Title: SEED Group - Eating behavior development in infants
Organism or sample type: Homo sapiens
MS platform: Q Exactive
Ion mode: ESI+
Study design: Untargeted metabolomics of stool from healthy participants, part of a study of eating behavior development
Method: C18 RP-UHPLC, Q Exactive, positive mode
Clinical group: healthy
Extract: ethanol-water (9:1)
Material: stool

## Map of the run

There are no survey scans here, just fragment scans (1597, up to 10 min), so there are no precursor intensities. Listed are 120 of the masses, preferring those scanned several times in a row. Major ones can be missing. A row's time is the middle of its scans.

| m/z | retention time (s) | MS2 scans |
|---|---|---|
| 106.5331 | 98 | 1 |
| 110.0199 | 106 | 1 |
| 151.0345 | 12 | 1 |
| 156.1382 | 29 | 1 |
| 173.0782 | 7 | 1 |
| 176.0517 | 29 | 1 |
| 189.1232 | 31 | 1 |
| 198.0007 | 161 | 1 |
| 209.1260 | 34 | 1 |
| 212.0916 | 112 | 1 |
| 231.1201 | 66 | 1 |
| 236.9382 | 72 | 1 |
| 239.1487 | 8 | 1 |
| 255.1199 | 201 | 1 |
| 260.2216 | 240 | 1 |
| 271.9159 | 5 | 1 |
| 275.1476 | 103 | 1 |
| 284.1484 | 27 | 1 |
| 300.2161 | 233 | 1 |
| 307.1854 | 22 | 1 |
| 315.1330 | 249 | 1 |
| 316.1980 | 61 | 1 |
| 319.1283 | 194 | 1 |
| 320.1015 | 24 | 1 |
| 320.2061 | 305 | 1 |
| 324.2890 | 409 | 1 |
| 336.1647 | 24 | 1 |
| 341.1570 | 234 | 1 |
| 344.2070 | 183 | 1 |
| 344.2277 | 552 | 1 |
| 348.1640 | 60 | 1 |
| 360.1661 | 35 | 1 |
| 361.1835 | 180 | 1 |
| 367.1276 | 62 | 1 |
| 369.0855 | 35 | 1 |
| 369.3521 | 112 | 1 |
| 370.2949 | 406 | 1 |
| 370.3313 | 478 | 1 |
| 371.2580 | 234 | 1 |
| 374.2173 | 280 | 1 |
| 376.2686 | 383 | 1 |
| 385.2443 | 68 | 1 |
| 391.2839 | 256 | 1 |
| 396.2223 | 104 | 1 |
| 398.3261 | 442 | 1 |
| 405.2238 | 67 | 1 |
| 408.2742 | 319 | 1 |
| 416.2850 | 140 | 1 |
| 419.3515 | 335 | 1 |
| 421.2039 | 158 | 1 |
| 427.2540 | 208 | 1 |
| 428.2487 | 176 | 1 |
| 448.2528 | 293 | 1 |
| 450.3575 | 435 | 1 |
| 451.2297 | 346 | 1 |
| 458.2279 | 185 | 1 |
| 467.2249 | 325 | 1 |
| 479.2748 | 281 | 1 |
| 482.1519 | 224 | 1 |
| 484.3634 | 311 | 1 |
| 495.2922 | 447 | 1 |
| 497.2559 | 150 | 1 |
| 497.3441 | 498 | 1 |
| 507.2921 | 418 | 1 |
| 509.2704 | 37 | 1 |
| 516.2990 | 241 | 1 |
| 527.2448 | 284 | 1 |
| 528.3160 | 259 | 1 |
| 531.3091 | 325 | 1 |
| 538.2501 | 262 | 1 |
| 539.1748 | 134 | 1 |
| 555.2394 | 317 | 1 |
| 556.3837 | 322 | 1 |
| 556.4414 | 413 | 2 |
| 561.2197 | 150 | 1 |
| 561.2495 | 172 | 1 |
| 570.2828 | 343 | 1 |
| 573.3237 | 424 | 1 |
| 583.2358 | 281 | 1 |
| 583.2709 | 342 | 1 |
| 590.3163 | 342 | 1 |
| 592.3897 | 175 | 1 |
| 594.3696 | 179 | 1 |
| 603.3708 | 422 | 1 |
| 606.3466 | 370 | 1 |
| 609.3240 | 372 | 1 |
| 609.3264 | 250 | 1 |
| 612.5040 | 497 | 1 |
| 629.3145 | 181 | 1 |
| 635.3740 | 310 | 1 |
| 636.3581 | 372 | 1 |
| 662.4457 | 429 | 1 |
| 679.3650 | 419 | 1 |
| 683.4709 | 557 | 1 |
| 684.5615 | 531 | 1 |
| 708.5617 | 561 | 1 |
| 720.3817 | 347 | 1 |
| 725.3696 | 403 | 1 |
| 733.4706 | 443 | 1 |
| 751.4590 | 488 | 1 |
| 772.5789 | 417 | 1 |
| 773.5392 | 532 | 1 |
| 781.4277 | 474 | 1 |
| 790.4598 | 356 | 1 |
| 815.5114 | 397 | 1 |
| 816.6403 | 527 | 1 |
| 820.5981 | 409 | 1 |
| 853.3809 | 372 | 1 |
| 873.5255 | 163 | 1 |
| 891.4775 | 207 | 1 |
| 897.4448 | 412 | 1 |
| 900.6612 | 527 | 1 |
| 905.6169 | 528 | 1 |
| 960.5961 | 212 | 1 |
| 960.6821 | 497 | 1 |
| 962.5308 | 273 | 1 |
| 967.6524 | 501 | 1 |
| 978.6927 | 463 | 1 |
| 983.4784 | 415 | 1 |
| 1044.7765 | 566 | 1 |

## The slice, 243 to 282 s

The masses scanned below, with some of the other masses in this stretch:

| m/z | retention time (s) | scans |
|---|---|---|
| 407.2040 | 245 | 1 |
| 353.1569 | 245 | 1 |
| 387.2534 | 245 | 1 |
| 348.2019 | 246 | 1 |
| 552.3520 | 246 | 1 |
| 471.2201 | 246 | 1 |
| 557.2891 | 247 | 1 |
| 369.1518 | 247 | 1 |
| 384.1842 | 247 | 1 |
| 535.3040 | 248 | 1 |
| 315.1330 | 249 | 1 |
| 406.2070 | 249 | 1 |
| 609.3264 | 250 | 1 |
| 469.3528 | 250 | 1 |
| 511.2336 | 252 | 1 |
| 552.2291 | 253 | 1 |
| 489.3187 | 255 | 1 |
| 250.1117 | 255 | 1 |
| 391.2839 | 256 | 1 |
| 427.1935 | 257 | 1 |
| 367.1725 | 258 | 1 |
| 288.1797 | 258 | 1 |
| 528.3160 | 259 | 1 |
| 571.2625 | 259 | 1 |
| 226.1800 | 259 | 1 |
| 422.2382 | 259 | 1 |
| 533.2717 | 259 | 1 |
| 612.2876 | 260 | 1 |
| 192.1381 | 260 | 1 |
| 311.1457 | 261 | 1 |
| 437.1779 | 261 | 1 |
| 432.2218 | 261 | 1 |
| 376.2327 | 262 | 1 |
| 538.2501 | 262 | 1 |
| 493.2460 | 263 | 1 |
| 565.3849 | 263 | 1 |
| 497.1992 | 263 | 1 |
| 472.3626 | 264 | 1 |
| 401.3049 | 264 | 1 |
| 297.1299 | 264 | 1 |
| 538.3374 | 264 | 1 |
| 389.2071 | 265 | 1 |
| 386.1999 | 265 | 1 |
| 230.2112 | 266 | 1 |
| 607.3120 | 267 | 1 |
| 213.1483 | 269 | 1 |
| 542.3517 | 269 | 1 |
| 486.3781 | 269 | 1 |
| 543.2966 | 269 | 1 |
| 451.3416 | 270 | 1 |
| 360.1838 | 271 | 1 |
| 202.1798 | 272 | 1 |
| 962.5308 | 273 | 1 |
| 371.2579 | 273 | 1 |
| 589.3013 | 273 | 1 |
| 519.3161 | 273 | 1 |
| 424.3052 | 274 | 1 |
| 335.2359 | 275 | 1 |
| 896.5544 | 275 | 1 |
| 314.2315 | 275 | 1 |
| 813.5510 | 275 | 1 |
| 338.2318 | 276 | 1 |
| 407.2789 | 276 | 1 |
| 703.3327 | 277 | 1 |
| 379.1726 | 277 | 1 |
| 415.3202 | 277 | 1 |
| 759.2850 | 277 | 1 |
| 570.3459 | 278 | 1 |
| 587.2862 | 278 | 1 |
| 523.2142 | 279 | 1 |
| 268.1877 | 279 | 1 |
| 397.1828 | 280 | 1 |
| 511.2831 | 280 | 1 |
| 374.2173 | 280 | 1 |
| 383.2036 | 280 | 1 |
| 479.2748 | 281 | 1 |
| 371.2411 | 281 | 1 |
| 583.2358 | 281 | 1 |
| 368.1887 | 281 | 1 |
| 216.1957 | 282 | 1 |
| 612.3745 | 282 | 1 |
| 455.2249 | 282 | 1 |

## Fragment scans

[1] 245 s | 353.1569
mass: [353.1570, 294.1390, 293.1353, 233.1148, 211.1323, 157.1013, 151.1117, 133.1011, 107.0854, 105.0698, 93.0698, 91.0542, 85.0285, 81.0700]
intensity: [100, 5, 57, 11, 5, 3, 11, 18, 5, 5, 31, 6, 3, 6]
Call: Ion C16H26NaO7+, likely [M+Na]+ of C16H26O7; structure open.
Fragment ions: 353.1570 = C16H26NaO7+ (precursor) | 293.1353 = C14H22NaO5+ | 233.1148 = C12H18NaO3+ | 211.1323 = C12H19O3+ | 157.1013 = C12H13+ | 151.1117 = C10H15O+ | 107.0854 = C8H11+ | 105.0698 = C8H9+ | 93.0698 = C7H9+ | 91.0542 = C7H7+ | 85.0285 = C4H5O2+ | 81.0700 = C6H9+

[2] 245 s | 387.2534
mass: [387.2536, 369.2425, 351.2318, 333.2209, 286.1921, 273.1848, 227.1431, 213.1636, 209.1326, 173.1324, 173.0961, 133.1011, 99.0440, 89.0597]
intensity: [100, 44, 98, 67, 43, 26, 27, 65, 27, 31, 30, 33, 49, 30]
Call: The ion is C24H35O4+. Class: Steroids and steroid derivatives.
Fragment ions: 387.2536 = C24H35O4+ (precursor) | 369.2425 = C24H33O3+ | 351.2318 = C24H31O2+ | 333.2209 = C24H29O+ | 286.1921 = C19H26O2+• | 273.1848 = C18H25O2+ | 227.1431 = C16H19O+ | 213.1636 = C16H21+ | 209.1326 = C16H17+ | 173.1324 = C13H17+ | 173.0961 = C12H13O+ | 99.0440 = C5H7O2+

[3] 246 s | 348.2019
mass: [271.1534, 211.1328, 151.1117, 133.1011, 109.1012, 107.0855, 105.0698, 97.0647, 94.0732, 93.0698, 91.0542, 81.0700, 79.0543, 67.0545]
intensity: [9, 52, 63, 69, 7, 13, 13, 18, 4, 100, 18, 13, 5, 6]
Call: Appears at about the same time as scan 1, and together they fit one molecule, C16H26O7, as [M+Na]+ there and [M+NH4]+ here. So this ion is probably C16H30NO7+.
Fragment ions: 271.1534 = C14H23O5+ | 211.1328 = C12H19O3+ | 151.1117 = C10H15O+ | 109.1012 = C8H13+ | 107.0855 = C8H11+ | 105.0698 = C8H9+ | 97.0647 = C6H9O+ | 93.0698 = C7H9+ | 91.0542 = C7H7+ | 81.0700 = C6H9+ | 79.0543 = C6H7+ | 67.0545 = C5H7+

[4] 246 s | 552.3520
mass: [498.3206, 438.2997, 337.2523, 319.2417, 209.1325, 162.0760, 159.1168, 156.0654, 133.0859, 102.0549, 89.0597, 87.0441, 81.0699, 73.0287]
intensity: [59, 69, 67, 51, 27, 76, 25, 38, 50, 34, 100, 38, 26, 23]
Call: Ion C30H50NO8+, likely [M+H]+ of C30H49NO8; structure open. Class: Steroids and steroid derivatives.
Fragment ions: 498.3206 = C30H44NO5+ | 438.2997 = C28H40NO3+ | 209.1325 = C16H17+ | 162.0760 = C6H12NO4+ | 159.1168 = C12H15+ | 156.0654 = C7H10NO3+ | 102.0549 = C4H8NO2+ | 87.0441 = C4H7O2+ | 81.0699 = C6H9+ | 73.0287 = C3H5O2+
Structure candidates for C30H49NO8 [M+H]+, most likely first: 0.21 CC(=O)OC(C)C(NC(=O)CCC(C)C1CCC2C3C(O)CC4CC(O)CCC4(C)C3CC(O)C12C)C(=O)O (in silico) | 0.79 none of these

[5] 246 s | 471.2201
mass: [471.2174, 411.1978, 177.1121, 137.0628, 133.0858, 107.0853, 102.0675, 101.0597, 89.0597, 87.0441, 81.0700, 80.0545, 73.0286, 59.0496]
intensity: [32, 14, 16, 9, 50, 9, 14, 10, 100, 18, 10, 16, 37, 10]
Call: Ion formula probably C21H36NaO10+. This ion alone may not settle the call.
Fragment ions: 471.2174 = C21H36NaO10+ (precursor) | 411.1978 = C19H32NaO8+ | 177.1121 = C8H17O4+ | 107.0853 = C8H11+ | 101.0597 = C5H9O2+ | 89.0597 = C4H9O2+ | 87.0441 = C4H7O2+ | 81.0700 = C6H9+ | 73.0286 = C3H5O2+ | 59.0496 = C3H7O+

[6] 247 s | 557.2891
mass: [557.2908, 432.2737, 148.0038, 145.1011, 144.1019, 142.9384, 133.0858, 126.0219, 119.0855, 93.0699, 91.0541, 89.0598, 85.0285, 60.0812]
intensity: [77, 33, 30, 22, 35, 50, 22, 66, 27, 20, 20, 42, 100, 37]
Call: Ion formula probably C27H45N2O8S+.
Fragment ions: 557.2908 = C27H45N2O8S+ (precursor) | 432.2737 = C25H38NO5+ | 145.1011 = C11H13+ | 144.1019 = C7H14NO2+ | 126.0219 = C2H8NO3S+ | 119.0855 = C9H11+ | 93.0699 = C7H9+ | 91.0541 = C7H7+ | 85.0285 = C4H5O2+ | 60.0812 = C3H10N+
Structure candidates for C27H44N2O8S [M+H]+, most likely first: 0.12 C[N+](C)(C)CC(CC(=O)[O-])OC(=O)CCCCC=CCC=CCC=CCC=CCC(=O)NCCS(=O)(=O)O (in silico) | 0.88 none of these

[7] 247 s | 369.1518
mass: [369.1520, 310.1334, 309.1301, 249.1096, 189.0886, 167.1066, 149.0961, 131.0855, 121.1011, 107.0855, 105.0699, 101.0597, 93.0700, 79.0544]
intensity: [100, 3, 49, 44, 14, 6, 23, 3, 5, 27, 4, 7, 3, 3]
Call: Ion C16H26NaO8+, likely [M+Na]+ of C16H26O8; structure open.
Fragment ions: 369.1520 = C16H26NaO8+ (precursor) | 309.1301 = C14H22NaO6+ | 249.1096 = C12H18NaO4+ | 189.0886 = C10H14NaO2+ | 167.1066 = C10H15O2+ | 149.0961 = C10H13O+ | 131.0855 = C10H11+ | 121.1011 = C9H13+ | 107.0855 = C8H11+ | 105.0699 = C8H9+ | 101.0597 = C5H9O2+ | 93.0700 = C7H9+ | 79.0544 = C6H7+

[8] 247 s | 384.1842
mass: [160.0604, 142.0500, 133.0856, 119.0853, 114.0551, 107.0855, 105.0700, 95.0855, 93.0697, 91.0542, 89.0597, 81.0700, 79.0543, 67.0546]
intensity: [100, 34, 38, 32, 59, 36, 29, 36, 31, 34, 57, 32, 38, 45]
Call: Ion formula probably C19H30NO5S+. This scan alone may not settle the call.
Fragment ions: 160.0604 = C6H10NO4+ | 142.0500 = C6H8NO3+ | 119.0853 = C9H11+ | 114.0551 = C5H8NO2+ | 107.0855 = C8H11+ | 105.0700 = C8H9+ | 95.0855 = C7H11+ | 93.0697 = C7H9+ | 91.0542 = C7H7+ | 81.0700 = C6H9+ | 79.0543 = C6H7+ | 67.0546 = C5H7+

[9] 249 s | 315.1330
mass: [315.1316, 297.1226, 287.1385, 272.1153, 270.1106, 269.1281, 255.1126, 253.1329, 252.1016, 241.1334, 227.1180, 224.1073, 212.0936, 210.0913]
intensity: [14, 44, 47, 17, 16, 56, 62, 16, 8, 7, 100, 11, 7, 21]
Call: Ion C17H19N2O4+, likely [M+H]+ of C17H18N2O4; structure open. Class: Tetrapyrroles and derivatives.
Fragment ions: 315.1316 = C17H19N2O4+ (precursor) | 297.1226 = C17H17N2O3+ | 287.1385 = C16H19N2O3+ | 272.1153 = C15H16N2O3+• | 269.1281 = C16H17N2O2+ | 255.1126 = C15H15N2O2+ | 253.1329 = C16H17N2O+ | 252.1016 = C16H14NO2+ | 241.1334 = C15H17N2O+ | 227.1180 = C14H15N2O+ | 224.1073 = C15H14NO+ | 210.0913 = C14H12NO+
Structure candidates for C17H18N2O4 [M+H]+, most likely first: 0.18 C=CC1=C(C)C(=O)NC1=Cc1[nH]c(C=O)c(CCC(=O)O)c1C | 0.09 C=CC1=C(C)C(=Cc2[nH]c(C=O)c(CCC(=O)O)c2C)NC1=O | 0.73 none of these

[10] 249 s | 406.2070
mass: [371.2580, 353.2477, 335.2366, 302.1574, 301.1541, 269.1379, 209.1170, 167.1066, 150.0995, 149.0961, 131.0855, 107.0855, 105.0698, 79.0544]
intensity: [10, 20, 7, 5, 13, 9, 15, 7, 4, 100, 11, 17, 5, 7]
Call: Ion C18H32NO9+, likely [M+NH4]+ of C18H28O9; structure open.
Fragment ions: 269.1379 = C14H21O5+ | 209.1170 = C12H17O3+ | 167.1066 = C10H15O2+ | 149.0961 = C10H13O+ | 131.0855 = C10H11+ | 107.0855 = C8H11+ | 105.0698 = C8H9+ | 79.0544 = C6H7+

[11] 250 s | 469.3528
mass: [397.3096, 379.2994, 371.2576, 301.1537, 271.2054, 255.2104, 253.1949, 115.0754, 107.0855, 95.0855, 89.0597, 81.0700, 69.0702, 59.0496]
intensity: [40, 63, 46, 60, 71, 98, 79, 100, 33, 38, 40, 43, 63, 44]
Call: Ion C27H49O6+, likely [M+H]+ of C27H48O6; structure open. Class: Steroids and steroid derivatives.
Fragment ions: 397.3096 = C27H41O2+ | 379.2994 = C27H39O+ | 371.2576 = C24H35O3+ | 255.2104 = C19H27+ | 253.1949 = C19H25+ | 115.0754 = C6H11O2+ | 107.0855 = C8H11+ | 95.0855 = C7H11+ | 81.0700 = C6H9+ | 69.0702 = C5H9+ | 59.0496 = C3H7O+

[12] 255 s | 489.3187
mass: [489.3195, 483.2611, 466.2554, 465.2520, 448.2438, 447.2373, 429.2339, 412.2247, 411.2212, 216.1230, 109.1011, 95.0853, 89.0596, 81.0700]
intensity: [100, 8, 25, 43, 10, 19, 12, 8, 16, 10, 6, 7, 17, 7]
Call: Ion formula probably C27H46NaO6+. This scan alone may not settle the call.

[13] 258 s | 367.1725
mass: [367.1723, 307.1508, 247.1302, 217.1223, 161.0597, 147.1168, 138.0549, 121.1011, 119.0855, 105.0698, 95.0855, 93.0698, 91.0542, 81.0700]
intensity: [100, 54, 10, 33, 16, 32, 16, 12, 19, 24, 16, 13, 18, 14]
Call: Ion formula probably C17H28NaO7+.
Fragment ions: 367.1723 = C17H28NaO7+ (precursor) | 307.1508 = C15H24NaO5+ | 247.1302 = C13H20NaO3+ | 217.1223 = C14H17O2+ | 161.0597 = C10H9O2+ | 147.1168 = C11H15+ | 121.1011 = C9H13+ | 119.0855 = C9H11+ | 105.0698 = C8H9+ | 95.0855 = C7H11+ | 93.0698 = C7H9+ | 91.0542 = C7H7+ | 81.0700 = C6H9+

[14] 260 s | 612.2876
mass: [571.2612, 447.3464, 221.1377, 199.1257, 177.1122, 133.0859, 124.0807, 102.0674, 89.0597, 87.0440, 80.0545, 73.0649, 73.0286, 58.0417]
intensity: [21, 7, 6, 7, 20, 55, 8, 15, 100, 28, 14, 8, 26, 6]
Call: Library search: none. No formula scored well. Fragments with one fitting formula: 89.0597 C4H9O2+, 87.0440 C4H7O2+, 73.0649 C4H9O+, 73.0286 C3H5O2+.

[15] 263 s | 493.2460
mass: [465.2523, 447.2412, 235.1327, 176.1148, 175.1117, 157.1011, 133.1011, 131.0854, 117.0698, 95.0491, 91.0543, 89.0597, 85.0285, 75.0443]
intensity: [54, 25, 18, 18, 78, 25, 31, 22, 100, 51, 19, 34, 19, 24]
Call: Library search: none. No formula scored well. Precursor loses CO to 465.2523, CH2O2 to 447.2412. Fragments with one fitting formula: 157.1011 C12H13+, 131.0854 C10H11+, 117.0698 C9H9+, 95.0491 C6H7O+, 91.0543 C7H7+, 89.0597 C4H9O2+, 85.0285 C4H5O2+, 75.0443 C3H7O2+.

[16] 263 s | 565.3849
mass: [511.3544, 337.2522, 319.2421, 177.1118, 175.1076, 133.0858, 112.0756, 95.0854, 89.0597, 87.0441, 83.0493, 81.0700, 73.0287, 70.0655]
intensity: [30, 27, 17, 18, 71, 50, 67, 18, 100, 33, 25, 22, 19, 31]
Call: Likely N-acetyl-ornithine-CA, CC(=O)NCCCC(NC(=O)CCC(C)C1CCC2C3C(O)CC4CC(O)CCC4(C)C3CC(O)C12C)C(=O)O or a close isomer (C31H52N2O7, [M+H]+). Class: Steroids and steroid derivatives.
Fragment ions: 511.3544 = C31H47N2O4+ | 175.1076 = C7H15N2O3+ | 112.0756 = C6H10NO+ | 95.0854 = C7H11+ | 87.0441 = C4H7O2+ | 83.0493 = C5H7O+ | 81.0700 = C6H9+ | 73.0287 = C3H5O2+ | 70.0655 = C4H8N+

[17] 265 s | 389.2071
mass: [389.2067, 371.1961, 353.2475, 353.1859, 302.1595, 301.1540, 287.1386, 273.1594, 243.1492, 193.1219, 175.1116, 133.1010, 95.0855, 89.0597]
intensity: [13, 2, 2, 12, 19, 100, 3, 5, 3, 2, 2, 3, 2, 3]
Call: Ion formula probably C21H29N2O5+.
Fragment ions: 389.2067 = C21H29N2O5+ (precursor) | 353.1859 = C21H25N2O3+ | 301.1540 = C17H21N2O3+ | 273.1594 = C16H21N2O2+

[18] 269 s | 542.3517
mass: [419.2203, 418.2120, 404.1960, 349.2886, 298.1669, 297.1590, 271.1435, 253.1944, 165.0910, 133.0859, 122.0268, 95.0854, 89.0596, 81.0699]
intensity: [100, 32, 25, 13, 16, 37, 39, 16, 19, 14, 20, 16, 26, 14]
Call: Ion formula probably C29H52NO6S+. This scan alone may not settle the call.

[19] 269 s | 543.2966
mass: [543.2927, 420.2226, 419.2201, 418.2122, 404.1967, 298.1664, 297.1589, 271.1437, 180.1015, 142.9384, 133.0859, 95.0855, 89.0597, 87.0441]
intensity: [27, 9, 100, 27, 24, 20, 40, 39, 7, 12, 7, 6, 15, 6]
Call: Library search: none. No formula scored well. Fragments with one fitting formula: 95.0855 C7H11+, 89.0597 C4H9O2+, 87.0441 C4H7O2+.

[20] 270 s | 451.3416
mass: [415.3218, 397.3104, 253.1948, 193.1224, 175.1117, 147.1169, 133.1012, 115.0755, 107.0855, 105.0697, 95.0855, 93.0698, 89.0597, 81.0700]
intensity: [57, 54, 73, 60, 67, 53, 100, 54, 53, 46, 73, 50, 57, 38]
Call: Ion C27H47O5+, likely [M+H]+ of C27H46O5; structure open.
Fragment ions: 415.3218 = C27H43O3+ | 397.3104 = C27H41O2+ | 193.1224 = C12H17O2+ | 175.1117 = C12H15O+ | 147.1169 = C11H15+ | 115.0755 = C6H11O2+ | 107.0855 = C8H11+ | 105.0697 = C8H9+ | 95.0855 = C7H11+ | 93.0698 = C7H9+ | 81.0700 = C6H9+

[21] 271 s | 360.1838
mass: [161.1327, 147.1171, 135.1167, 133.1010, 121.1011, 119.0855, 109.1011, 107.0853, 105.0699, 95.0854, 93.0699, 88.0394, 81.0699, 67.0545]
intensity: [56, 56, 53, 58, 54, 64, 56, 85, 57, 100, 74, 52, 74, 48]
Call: Ion formula probably C17H30NO5S+. This ion alone may not settle the call.
Fragment ions: 161.1327 = C12H17+ | 147.1171 = C11H15+ | 135.1167 = C10H15+ | 121.1011 = C9H13+ | 119.0855 = C9H11+ | 109.1011 = C8H13+ | 107.0853 = C8H11+ | 105.0699 = C8H9+ | 95.0854 = C7H11+ | 93.0699 = C7H9+ | 88.0394 = C3H6NO2+ | 81.0699 = C6H9+ | 67.0545 = C5H7+

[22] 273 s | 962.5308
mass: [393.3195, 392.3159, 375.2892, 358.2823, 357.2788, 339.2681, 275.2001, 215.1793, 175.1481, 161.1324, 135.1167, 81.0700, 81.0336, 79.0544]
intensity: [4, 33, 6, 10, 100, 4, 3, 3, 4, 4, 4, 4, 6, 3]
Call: Ion formula probably C48H84NO14S2+. This ion alone may not settle the call.
Fragment ions: 392.3159 = C24H42NO3+ | 375.2892 = C24H39O3+ | 357.2788 = C24H37O2+ | 339.2681 = C24H35O+ | 175.1481 = C13H19+ | 135.1167 = C10H15+ | 81.0700 = C6H9+ | 81.0336 = C5H5O+

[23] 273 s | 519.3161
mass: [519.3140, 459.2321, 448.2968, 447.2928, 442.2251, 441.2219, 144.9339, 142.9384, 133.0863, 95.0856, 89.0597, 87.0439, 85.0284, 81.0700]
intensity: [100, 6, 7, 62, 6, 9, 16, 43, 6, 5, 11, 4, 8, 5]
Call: Ion formula probably C24H48NaO10+. This scan alone may not settle the call.

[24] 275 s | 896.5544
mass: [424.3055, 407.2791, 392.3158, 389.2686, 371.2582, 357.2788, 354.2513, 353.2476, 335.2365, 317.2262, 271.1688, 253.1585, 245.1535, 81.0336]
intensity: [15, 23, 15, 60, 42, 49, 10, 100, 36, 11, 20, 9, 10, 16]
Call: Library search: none. No formula scored well. Fragments with one fitting formula: 81.0336 C5H5O+.

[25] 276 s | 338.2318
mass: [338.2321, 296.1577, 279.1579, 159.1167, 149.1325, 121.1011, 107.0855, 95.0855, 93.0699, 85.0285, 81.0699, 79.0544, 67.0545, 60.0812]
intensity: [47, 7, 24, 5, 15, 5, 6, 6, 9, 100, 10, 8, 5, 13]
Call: Lipid: CAR 12:3 (C19H31NO4, [M+H]+). Double-bond position and branching are not determined.
Fragment ions: 338.2321 = C19H32NO4+ (precursor) | 279.1579 = C16H23O4+ | 159.1167 = C12H15+ | 149.1325 = C11H17+ | 121.1011 = C9H13+ | 107.0855 = C8H11+ | 95.0855 = C7H11+ | 93.0699 = C7H9+ | 85.0285 = C4H5O2+ | 81.0699 = C6H9+ | 79.0544 = C6H7+ | 67.0545 = C5H7+ | 60.0812 = C3H10N+

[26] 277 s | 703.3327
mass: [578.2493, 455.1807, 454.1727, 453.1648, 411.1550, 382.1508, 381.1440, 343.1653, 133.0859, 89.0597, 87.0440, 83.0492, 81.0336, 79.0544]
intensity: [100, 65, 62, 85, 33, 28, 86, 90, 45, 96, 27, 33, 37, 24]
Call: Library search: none. No formula scored well. Fragments with one fitting formula: 89.0597 C4H9O2+, 87.0440 C4H7O2+, 83.0492 C5H7O+, 81.0336 C5H5O+, 79.0544 C6H7+.

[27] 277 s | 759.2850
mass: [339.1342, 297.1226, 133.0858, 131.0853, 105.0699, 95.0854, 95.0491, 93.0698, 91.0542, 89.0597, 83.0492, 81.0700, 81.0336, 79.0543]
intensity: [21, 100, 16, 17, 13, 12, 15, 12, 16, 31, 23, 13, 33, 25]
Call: Ion formula probably C39H43N4O12+.
Fragment ions: 339.1342 = C19H19N2O4+ | 297.1226 = C17H17N2O3+ | 131.0853 = C10H11+ | 105.0699 = C8H9+ | 95.0854 = C7H11+ | 95.0491 = C6H7O+ | 93.0698 = C7H9+ | 91.0542 = C7H7+ | 89.0597 = C4H9O2+ | 83.0492 = C5H7O+ | 81.0700 = C6H9+ | 81.0336 = C5H5O+ | 79.0543 = C6H7+

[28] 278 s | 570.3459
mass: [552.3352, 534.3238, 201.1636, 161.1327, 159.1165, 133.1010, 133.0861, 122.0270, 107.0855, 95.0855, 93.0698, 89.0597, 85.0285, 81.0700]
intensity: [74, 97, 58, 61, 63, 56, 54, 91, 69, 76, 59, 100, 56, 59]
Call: Ion C30H52NO7S+, likely [M+H]+ of C30H51NO7S; structure open.
Fragment ions: 552.3352 = C30H50NO6S+ | 534.3238 = C30H48NO5S+ | 201.1636 = C15H21+ | 161.1327 = C12H17+ | 159.1165 = C12H15+ | 122.0270 = C3H8NO2S+ | 107.0855 = C8H11+ | 95.0855 = C7H11+ | 93.0698 = C7H9+ | 85.0285 = C4H5O2+ | 81.0700 = C6H9+

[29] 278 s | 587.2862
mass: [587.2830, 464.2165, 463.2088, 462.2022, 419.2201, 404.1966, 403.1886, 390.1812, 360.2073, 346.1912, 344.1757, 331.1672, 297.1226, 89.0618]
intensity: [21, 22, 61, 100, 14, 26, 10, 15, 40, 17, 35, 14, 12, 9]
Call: Ion C33H39N4O6+, likely [M+H]+ of C33H38N4O6; structure open. Class: Tetrapyrroles and derivatives.
Fragment ions: 587.2830 = C33H39N4O6+ (precursor) | 464.2165 = C26H30N3O5+ | 463.2088 = C26H29N3O5+• | 462.2022 = C26H28N3O5+ | 404.1966 = C24H26N3O3+ | 390.1812 = C23H24N3O3+ | 360.2073 = C23H26N3O+ | 346.1912 = C22H24N3O+ | 344.1757 = C22H22N3O+ | 331.1672 = C21H21N3O+• | 297.1226 = C17H17N2O3+
Structure candidates for C33H38N4O6 [M+H]+, most likely first: 0.12 C=CC1=C(C)C(=O)NC1=CC1=NC(=Cc2[nH]c(CC3NC(=O)C(CC)=C3C)c(C)c2CCC(=O)O)C(CCC(=O)O)=C1C (in silico) | 0.88 none of these

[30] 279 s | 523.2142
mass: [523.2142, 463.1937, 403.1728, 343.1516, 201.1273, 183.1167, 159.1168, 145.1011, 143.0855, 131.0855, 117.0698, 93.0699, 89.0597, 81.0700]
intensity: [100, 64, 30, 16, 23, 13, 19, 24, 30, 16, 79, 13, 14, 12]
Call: Ion C24H36NaO11+, likely [M+Na]+ of C24H36O11; structure open.
Fragment ions: 523.2142 = C24H36NaO11+ (precursor) | 463.1937 = C22H32NaO9+ | 403.1728 = C20H28NaO7+ | 343.1516 = C18H24NaO5+ | 201.1273 = C14H17O+ | 183.1167 = C14H15+ | 159.1168 = C12H15+ | 145.1011 = C11H13+ | 143.0855 = C11H11+ | 131.0855 = C10H11+ | 117.0698 = C9H9+ | 93.0699 = C7H9+ | 89.0597 = C4H9O2+ | 81.0700 = C6H9+

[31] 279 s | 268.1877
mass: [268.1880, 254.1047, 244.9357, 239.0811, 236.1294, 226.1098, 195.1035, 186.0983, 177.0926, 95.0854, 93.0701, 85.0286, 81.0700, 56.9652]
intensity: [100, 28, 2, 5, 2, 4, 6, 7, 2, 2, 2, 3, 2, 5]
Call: The ion is C13H27NNaO3+. This ion alone may not settle the call.

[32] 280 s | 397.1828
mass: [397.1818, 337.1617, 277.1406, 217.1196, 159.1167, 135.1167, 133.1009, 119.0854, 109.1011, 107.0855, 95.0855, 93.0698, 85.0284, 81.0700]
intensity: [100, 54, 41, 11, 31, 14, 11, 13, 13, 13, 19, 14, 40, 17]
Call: Ion C18H30NaO8+, likely [M+Na]+ of C18H30O8; structure open.
Fragment ions: 397.1818 = C18H30NaO8+ (precursor) | 337.1617 = C16H26NaO6+ | 277.1406 = C14H22NaO4+ | 217.1196 = C12H18NaO2+ | 159.1167 = C12H15+ | 135.1167 = C10H15+ | 119.0854 = C9H11+ | 109.1011 = C8H13+ | 107.0855 = C8H11+ | 95.0855 = C7H11+ | 93.0698 = C7H9+ | 85.0284 = C4H5O2+ | 81.0700 = C6H9+

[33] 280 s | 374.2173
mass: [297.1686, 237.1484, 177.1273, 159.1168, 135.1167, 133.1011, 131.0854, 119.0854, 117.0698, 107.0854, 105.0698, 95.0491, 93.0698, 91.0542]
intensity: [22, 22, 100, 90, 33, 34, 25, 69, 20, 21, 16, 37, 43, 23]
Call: Ion C18H32NO7+, likely [M+NH4]+ of C18H28O7; structure open.
Fragment ions: 297.1686 = C16H25O5+ | 237.1484 = C14H21O3+ | 177.1273 = C12H17O+ | 159.1168 = C12H15+ | 135.1167 = C10H15+ | 131.0854 = C10H11+ | 119.0854 = C9H11+ | 117.0698 = C9H9+ | 107.0854 = C8H11+ | 105.0698 = C8H9+ | 95.0491 = C6H7O+ | 93.0698 = C7H9+ | 91.0542 = C7H7+

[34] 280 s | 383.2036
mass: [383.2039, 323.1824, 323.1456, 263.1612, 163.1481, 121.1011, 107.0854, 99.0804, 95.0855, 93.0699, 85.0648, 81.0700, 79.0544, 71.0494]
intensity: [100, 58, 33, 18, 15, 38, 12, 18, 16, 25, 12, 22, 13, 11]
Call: Ion C18H32NaO7+, likely [M+Na]+ of C18H32O7; structure open.
Fragment ions: 383.2039 = C18H32NaO7+ (precursor) | 323.1824 = C16H28NaO5+ | 323.1456 = C15H24NaO6+ | 263.1612 = C14H24NaO3+ | 163.1481 = C12H19+ | 121.1011 = C9H13+ | 107.0854 = C8H11+ | 99.0804 = C6H11O+ | 95.0855 = C7H11+ | 93.0699 = C7H9+ | 85.0648 = C5H9O+ | 81.0700 = C6H9+ | 79.0544 = C6H7+ | 71.0494 = C4H7O+

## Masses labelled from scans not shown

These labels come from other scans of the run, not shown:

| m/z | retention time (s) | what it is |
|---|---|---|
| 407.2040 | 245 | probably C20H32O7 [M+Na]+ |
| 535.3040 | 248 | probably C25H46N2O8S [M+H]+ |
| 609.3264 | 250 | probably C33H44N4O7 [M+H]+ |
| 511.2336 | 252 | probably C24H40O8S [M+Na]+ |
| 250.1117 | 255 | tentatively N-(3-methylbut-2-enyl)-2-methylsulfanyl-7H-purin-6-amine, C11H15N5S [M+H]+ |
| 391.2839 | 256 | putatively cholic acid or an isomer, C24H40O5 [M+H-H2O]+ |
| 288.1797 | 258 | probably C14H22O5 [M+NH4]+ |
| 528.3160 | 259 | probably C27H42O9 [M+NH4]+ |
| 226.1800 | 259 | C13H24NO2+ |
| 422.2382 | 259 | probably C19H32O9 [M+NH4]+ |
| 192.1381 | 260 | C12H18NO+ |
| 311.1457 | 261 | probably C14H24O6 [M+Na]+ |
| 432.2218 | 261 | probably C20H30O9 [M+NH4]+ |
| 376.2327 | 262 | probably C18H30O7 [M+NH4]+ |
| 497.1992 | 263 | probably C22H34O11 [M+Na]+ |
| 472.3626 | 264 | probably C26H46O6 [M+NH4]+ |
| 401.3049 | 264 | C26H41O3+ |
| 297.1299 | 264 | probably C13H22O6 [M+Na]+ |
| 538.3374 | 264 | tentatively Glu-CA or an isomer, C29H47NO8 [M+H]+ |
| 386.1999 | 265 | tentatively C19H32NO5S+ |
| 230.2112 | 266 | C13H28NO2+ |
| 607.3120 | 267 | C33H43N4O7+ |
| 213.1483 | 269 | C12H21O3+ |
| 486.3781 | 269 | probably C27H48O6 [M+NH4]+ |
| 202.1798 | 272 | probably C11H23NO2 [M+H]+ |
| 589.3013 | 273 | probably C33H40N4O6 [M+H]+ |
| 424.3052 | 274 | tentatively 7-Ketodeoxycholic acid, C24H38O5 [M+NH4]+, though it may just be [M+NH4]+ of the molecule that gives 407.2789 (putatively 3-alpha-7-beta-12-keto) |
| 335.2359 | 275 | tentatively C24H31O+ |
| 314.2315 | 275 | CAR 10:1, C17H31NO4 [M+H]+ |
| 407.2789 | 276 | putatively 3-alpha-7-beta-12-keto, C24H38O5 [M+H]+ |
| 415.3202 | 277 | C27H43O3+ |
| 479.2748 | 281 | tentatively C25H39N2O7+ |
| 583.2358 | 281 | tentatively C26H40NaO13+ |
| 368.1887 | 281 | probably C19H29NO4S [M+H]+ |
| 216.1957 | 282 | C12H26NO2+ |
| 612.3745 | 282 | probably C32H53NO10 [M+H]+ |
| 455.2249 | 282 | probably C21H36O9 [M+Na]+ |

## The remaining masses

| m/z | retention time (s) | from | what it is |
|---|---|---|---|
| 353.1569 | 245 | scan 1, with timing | probably [M+Na]+ of the molecule that gives 348.2019 (C16H26O7) |
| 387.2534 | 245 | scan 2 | C24H35O4+ |
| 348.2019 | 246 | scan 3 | probably C16H26O7 [M+NH4]+ |
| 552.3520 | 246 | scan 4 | probably C30H49NO8 [M+H]+ |
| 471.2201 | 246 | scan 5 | tentatively C21H36NaO10+ |
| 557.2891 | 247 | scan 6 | tentatively C27H45N2O8S+ |
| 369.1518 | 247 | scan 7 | probably C16H26O8 [M+Na]+ |
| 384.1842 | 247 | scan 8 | tentatively C19H30NO5S+ |
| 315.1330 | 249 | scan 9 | probably C17H18N2O4 [M+H]+ |
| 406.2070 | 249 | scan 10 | probably C18H28O9 [M+NH4]+ |
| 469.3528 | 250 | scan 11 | probably C27H48O6 [M+H]+ |
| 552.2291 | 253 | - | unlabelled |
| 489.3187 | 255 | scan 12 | tentatively C27H46NaO6+ |
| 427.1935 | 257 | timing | probably [M+Na]+ of the molecule that gives 422.2382 (C19H32O9) |
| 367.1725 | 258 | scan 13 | tentatively C17H28NaO7+ |
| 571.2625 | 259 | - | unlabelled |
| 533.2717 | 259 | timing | probably [M+Na]+ of the molecule that gives 528.3160 (C27H42O9) |
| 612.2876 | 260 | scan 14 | unlabelled |
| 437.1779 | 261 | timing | probably [M+Na]+ of the molecule that gives 432.2218 (C20H30O9) |
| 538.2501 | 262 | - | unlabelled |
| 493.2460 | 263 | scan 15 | unlabelled |
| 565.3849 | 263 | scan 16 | likely N-acetyl-ornithine-CA or an isomer, C31H52N2O7 [M+H]+ |
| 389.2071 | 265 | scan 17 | tentatively C21H29N2O5+ |
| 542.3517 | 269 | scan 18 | tentatively C29H52NO6S+ |
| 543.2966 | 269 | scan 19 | unlabelled |
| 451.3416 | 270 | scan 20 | probably C27H46O5 [M+H]+ |
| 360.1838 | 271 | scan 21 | tentatively C17H30NO5S+ |
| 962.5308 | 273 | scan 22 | tentatively C48H84NO14S2+ |
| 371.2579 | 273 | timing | probably [M+H-2H2O]+ of the molecule that gives 407.2789 (putatively 3-alpha-7-beta-12-keto) |
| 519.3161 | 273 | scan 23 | tentatively C24H48NaO10+ |
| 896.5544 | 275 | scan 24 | unlabelled |
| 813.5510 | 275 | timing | probably [2M+H]+ of the molecule that gives 407.2789 (putatively 3-alpha-7-beta-12-keto) |
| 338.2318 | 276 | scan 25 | CAR 12:3, C19H31NO4 [M+H]+ |
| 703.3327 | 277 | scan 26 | unlabelled |
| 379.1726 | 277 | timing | probably [M+Na]+ of the molecule that gives 374.2173 (C18H28O7) |
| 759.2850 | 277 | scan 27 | tentatively C39H43N4O12+ |
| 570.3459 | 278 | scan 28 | probably C30H51NO7S [M+H]+ |
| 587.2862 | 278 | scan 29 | probably C33H38N4O6 [M+H]+ |
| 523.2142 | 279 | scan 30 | probably C24H36O11 [M+Na]+ |
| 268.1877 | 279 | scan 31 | probably C13H27NNaO3+ |
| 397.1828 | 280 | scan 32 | probably C18H30O8 [M+Na]+ |
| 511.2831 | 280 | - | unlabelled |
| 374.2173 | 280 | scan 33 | probably C18H28O7 [M+NH4]+ |
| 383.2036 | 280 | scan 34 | probably C18H32O7 [M+Na]+ |
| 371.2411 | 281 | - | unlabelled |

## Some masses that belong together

- At 246 s, 2 masses probably come from one molecule, C16H26O7: 348.2019 [M+NH4]+ and 353.1569 [M+Na]+.
- At 259 s, 2 masses probably come from one molecule, C27H42O9: 528.3160 [M+NH4]+ and 533.2717 [M+Na]+.
- At 259 s, 2 masses probably come from one molecule, C19H32O9: 422.2382 [M+NH4]+ and 427.1935 [M+Na]+.
- At 261 s, 2 masses probably come from one molecule, C20H30O9: 432.2218 [M+NH4]+ and 437.1779 [M+Na]+.
- At 276 s, 3 masses probably come from one molecule, putatively 3-alpha-7-beta-12-keto (C24H38O5): 407.2789 [M+H]+, 371.2579 [M+H-2H2O]+ and 813.5510 [2M+H]+.
- At 280 s, 2 masses probably come from one molecule, C18H28O7: 374.2173 [M+NH4]+ and 379.1726 [M+Na]+.